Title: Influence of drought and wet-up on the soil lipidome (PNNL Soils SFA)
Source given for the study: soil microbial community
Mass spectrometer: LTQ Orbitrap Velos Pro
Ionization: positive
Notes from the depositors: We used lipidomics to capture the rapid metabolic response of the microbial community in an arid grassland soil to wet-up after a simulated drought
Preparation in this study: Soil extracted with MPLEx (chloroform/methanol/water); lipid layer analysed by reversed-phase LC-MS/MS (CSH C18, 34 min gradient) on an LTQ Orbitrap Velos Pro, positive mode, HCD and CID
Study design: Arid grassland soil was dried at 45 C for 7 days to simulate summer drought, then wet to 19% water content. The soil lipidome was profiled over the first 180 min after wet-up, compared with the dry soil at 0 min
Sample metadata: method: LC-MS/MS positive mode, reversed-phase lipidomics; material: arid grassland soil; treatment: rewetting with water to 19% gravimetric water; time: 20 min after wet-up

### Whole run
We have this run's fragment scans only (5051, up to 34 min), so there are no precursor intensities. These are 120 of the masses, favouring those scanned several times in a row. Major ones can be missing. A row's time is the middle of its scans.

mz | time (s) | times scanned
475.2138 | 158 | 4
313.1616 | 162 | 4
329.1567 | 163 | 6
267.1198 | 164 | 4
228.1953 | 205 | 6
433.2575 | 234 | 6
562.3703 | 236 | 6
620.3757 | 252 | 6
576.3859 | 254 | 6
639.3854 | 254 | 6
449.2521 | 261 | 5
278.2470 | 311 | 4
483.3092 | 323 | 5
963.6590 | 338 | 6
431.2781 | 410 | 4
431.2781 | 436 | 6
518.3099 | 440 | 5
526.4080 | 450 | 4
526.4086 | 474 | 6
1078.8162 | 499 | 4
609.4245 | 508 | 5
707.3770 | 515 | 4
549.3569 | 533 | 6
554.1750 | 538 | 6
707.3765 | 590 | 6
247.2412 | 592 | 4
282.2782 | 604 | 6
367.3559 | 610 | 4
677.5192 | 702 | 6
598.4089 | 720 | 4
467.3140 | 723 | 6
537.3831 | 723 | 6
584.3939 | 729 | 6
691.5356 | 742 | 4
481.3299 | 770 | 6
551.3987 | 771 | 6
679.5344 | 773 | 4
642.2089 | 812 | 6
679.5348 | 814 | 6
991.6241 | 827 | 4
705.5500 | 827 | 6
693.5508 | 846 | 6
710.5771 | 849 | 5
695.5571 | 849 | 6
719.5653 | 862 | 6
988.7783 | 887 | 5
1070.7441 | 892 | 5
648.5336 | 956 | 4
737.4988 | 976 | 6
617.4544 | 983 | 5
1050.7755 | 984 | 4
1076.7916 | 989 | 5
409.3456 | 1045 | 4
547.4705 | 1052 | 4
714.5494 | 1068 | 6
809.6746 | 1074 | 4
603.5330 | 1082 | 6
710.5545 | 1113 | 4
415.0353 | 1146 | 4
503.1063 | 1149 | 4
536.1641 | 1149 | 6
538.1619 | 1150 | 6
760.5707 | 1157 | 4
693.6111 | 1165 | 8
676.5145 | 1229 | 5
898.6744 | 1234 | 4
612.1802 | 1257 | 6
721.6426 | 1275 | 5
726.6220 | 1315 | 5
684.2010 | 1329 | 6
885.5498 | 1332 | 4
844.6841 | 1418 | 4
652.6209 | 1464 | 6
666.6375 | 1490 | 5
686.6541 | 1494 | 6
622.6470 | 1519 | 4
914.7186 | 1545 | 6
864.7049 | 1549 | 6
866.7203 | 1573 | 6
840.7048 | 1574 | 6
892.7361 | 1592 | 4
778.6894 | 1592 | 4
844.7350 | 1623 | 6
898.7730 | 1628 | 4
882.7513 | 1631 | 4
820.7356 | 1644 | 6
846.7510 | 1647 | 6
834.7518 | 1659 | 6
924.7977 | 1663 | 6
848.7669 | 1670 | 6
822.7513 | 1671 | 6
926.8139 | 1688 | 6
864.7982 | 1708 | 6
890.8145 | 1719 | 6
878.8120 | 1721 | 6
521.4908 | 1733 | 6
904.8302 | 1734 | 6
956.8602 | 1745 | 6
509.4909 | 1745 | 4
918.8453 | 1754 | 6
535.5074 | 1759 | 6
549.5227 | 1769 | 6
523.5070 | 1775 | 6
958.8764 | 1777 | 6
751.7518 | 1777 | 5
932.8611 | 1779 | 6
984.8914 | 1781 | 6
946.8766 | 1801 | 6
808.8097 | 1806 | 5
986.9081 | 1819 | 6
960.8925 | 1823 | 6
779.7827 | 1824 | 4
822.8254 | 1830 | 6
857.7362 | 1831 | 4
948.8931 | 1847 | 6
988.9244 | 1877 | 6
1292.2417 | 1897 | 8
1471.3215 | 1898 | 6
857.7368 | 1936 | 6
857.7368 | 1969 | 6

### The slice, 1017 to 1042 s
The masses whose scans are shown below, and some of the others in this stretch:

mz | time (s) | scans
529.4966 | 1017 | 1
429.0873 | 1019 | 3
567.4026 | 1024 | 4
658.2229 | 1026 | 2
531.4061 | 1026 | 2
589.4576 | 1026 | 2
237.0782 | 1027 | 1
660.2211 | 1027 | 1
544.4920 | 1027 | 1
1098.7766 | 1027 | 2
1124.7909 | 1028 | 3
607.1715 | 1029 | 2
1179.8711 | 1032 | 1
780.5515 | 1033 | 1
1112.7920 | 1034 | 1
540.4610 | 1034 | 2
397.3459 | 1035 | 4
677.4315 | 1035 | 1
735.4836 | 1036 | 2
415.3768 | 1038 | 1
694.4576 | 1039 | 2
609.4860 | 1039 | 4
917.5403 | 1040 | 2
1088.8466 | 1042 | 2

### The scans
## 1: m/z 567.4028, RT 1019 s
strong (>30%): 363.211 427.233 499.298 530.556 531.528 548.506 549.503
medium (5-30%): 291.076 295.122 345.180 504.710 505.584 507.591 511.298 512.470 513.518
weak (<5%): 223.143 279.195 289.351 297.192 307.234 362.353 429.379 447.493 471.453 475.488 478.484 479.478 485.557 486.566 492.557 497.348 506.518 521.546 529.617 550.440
Ion formula C36H55O5+; adduct and structure open. A better scan would help confirm this. Some main peaks are unassigned, so the spectrum may be mixed.

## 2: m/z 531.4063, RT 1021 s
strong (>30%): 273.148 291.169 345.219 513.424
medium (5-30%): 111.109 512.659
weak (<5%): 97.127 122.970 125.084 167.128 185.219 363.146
Best ion formula, uncertain: C30H59O5S+. A better scan would help confirm this. Some main peaks are unassigned, so the spectrum may be mixed.

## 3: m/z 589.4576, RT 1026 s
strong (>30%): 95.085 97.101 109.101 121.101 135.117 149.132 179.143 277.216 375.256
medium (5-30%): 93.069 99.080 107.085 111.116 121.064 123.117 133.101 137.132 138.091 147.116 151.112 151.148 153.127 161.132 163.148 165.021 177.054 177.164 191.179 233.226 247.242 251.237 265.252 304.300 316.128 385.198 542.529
Tentative formulas, best first: C33H66O6P+, score 0.56; C35H61N2O5+, score 0.09. If right, neutral C33H65O6P, [M+H]+. If C33H66O6P+: assigned ions: 277.216 C18H29O2+, 265.252 C18H33O+, 251.237 C17H31O+, 247.242 C18H31+, 233.226 C17H29+, 191.179 C14H23+, 179.143 C12H19O+, 177.164 C13H21+, 177.054 C10H9O3+, 163.148 C12H19+, 161.132 C12H17+, 153.127 C10H17O+, 151.148 C11H19+, 151.112 C10H15O+, 149.132 C11H17+, 147.116 C11H15+, 137.132 C10H17+, 135.117 C10H15+, 133.101 C10H13+, 123.117 C9H15+, 121.101 C9H13+, 121.064 C8H9O+, 111.116 C8H15+, 109.101 C8H13+, 107.085 C8H11+, 99.080 C6H11O+, 97.101 C7H13+, 95.085 C7H11+, 93.069 C7H9+. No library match.

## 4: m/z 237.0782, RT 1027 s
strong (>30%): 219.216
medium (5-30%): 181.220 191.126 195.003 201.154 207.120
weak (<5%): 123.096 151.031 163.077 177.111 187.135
Best ion formula, uncertain: C12H14ClN2O+. A better scan would help confirm this. Some main peaks are unassigned, so the spectrum may be mixed.

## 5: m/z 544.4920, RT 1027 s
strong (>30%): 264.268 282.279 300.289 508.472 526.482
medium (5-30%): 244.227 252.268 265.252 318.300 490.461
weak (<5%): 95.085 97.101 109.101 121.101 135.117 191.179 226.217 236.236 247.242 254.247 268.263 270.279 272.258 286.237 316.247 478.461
A weak lead: Cer 32:0;O4, C32H65NO5, [M+H]+. Estimated probability 0.65.
Assigned peaks:
  244.227 = C14H30NO2+
  252.268 = C17H34N+
  254.247 = C16H32NO+
  264.268 = C18H34N+
  265.252 = C18H33O+
  282.279 = C18H36NO+
  300.289 = C18H38NO2+
  318.300 = C18H40NO3+
  490.461 = C32H60NO2+ (loss of 3 H2O)
  508.472 = C32H62NO3+ (loss of 2 H2O)
  526.482 = C32H64NO4+ (loss of H2O)

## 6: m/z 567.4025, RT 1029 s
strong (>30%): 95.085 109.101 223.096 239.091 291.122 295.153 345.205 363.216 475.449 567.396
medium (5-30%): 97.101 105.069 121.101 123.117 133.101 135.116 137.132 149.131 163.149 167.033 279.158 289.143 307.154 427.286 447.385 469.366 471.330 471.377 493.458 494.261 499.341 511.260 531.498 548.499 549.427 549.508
Likely formula C36H54O5 ([M+H]+, ion C36H55O5+). Estimated probability 0.89.
Assigned peaks:
  95.085 = C7H11+
  97.101 = C7H13+
  105.069 = C8H9+
  109.101 = C8H13+
  121.101 = C9H13+
  123.117 = C9H15+
  133.101 = C10H13+
  135.116 = C10H15+
  137.132 = C10H17+
  149.131 = C11H17+
  167.033 = C8H7O4+
  223.096 = C12H15O4+
  239.091 = C12H15O5+
  279.158 = C16H23O4+
  289.143 = C17H21O4+
  291.122 = C16H19O5+
  295.153 = C16H23O5+
  307.154 = C17H23O5+
  345.205 = C21H29O4+
  363.216 = C21H31O5+
  469.366 = C31H49O3+ (loss of C5H6O2)
  499.341 = C31H47O5+ (loss of C5H8)

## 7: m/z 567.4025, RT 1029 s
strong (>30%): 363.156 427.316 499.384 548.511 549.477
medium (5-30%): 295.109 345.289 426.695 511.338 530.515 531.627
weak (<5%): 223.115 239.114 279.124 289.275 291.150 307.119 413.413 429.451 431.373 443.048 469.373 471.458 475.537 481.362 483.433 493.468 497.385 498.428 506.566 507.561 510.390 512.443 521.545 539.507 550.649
Best ion formula, uncertain: C36H55O5+. Some main peaks are unassigned, so the spectrum may be mixed.

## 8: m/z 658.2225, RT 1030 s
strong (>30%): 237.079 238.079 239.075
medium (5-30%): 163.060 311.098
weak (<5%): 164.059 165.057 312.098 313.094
Tentative formulas, best first: C31H36N3O13+, score 0.14. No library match.

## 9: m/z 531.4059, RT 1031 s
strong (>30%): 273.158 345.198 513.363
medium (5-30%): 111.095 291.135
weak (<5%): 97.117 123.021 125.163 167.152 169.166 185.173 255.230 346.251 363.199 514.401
Best ion formula, uncertain: C30H59O5S+. A better scan would help confirm this. Some main peaks are unassigned, so the spectrum may be mixed.

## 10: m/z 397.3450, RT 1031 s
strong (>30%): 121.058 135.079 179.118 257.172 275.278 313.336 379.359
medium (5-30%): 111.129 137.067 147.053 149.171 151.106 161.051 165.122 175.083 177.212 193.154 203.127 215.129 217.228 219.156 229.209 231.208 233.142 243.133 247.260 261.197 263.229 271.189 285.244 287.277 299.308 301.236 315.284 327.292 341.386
Best ion formula, uncertain: C28H45O+. A better scan would help confirm this. Some main peaks are unassigned, so the spectrum may be mixed.

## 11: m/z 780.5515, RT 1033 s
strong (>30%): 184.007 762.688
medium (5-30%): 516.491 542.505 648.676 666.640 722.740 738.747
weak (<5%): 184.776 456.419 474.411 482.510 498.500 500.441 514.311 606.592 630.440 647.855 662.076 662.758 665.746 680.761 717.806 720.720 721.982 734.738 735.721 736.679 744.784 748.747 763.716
Best ion formula, uncertain: C44H79NO8P+. Estimated probability 0.74. Likely class: Glycerophospholipids.

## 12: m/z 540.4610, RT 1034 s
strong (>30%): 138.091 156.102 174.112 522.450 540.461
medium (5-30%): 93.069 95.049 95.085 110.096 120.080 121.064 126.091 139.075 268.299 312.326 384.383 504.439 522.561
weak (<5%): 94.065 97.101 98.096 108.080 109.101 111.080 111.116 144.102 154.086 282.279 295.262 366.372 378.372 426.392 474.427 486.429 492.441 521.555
Probably Cer 32:2;O4, C32H61NO5, as [M+H]+. Estimated probability 0.87.
Assigned peaks:
  93.069 = C7H9+
  94.065 = C6H8N+
  95.049 = C6H7O+
  95.085 = C7H11+
  110.096 = C7H12N+
  111.080 = C7H11O+
  120.080 = C8H10N+
  121.064 = C8H9O+
  126.091 = C7H12NO+
  138.091 = C8H12NO+
  139.075 = C8H11O2+
  156.102 = C8H14NO2+
  174.112 = C8H16NO3+
  268.299 = C18H38N+
  312.326 = C20H42NO+
  384.383 = C24H50NO2+ (loss of C8H12O3)
  504.439 = C32H58NO3+ (loss of 2 H2O)
  522.450 = C32H60NO4+ (loss of H2O)
  540.461 = C32H62NO5+ precursor

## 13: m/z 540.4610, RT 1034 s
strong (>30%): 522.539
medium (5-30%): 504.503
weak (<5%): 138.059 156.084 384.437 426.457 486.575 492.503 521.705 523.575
Ion formula C32H62NO5+; adduct and structure open. A better scan would help confirm this. Some main peaks are unassigned, so the spectrum may be mixed.

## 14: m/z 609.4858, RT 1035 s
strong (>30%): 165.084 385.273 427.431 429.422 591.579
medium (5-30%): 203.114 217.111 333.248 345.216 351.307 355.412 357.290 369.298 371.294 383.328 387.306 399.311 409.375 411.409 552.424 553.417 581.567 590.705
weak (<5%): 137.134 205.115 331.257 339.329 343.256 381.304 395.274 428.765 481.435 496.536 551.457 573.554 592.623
Best ion formula, uncertain: C40H65O4+. Some main peaks are unassigned, so the spectrum may be mixed.

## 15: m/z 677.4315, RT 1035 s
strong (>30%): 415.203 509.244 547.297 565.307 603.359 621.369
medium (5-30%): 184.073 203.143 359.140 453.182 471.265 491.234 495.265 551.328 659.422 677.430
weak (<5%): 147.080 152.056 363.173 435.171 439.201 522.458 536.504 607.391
Best ion formula, uncertain: C42H62O5P+. Estimated probability 0.51.
Assigned peaks:
  147.080 = C10H11O+
  203.143 = C14H19O+
  415.203 = C24H32O4P+
  453.182 = C26H30O5P+
  471.265 = C28H40O4P+
  491.234 = C30H36O4P+ (loss of C12H26O)
  495.265 = C30H40O4P+ (loss of C12H22O)
  509.244 = C30H38O5P+ (loss of C12H24)
  547.297 = C34H44O4P+ (loss of C8H18O)
  551.328 = C34H48O4P+ (loss of C8H14O)
  565.307 = C34H46O5P+ (loss of C8H16)
  603.359 = C38H52O4P+ (loss of C4H10O)
  621.369 = C38H54O5P+ (loss of C4H8)
  659.422 = C42H60O4P+ (loss of H2O)
  677.430 = C42H62O5P+ precursor

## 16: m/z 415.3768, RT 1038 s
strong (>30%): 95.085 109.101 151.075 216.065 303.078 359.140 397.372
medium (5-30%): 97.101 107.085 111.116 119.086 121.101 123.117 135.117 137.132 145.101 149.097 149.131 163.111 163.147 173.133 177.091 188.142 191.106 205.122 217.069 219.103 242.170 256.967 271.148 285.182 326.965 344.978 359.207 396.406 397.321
Likely formula C25H50O4 ([M+H]+, ion C25H51O4+).

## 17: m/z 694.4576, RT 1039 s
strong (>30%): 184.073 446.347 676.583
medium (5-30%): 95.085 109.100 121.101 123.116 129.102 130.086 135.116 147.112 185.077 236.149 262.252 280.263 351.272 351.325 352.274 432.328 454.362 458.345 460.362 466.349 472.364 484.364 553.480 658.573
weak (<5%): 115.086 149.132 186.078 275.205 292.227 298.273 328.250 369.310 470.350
Small ions: 147.112 C6H15N2O2+, 135.116 C10H15+, 130.086 C6H12NO2+, 129.102 C6H13N2O+, 123.116 C9H15+, 121.101 C9H13+, 109.100 C8H13+, 95.085 C7H11+. Formula: undetermined. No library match.

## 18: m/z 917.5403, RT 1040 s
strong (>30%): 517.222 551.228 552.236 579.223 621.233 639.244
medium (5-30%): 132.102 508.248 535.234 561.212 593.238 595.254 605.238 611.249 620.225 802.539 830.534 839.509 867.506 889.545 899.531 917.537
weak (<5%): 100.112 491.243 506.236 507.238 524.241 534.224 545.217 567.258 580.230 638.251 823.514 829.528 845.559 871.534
Neutral losses: H2O to 899.531. Small ions: 132.102 C6H14NO2+. Formula: undetermined. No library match.

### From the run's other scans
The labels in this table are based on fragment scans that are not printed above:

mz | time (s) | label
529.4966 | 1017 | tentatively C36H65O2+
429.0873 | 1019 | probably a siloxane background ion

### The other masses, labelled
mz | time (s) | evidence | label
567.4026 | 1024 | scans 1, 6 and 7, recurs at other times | probably C36H54O5 [M+H]+ (perhaps background, or a peak's tail)
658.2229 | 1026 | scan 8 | not assigned
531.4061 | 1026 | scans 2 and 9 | tentatively C30H59O5S+ (the spectrum may be mixed)
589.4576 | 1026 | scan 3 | not assigned
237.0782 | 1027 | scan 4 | tentatively C12H14ClN2O+ (the spectrum may be mixed)
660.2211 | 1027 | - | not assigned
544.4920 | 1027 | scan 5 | tentatively Cer 32:0;O4, C32H65NO5 [M+H]+
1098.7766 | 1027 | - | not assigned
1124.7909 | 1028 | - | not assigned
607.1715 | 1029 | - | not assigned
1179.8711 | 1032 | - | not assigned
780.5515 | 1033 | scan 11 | tentatively C44H79NO8P+
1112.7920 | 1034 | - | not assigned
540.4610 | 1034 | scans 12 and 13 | likely Cer 32:2;O4, C32H61NO5 [M+H]+
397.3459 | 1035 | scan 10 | tentatively C28H45O+ (the spectrum may be mixed)
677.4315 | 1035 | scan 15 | tentatively C42H62O5P+
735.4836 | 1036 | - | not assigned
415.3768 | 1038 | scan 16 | probably C25H50O4 [M+H]+
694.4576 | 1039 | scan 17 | not assigned
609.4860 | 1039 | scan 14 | tentatively C40H65O4+ (the spectrum may be mixed)
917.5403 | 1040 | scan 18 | not assigned
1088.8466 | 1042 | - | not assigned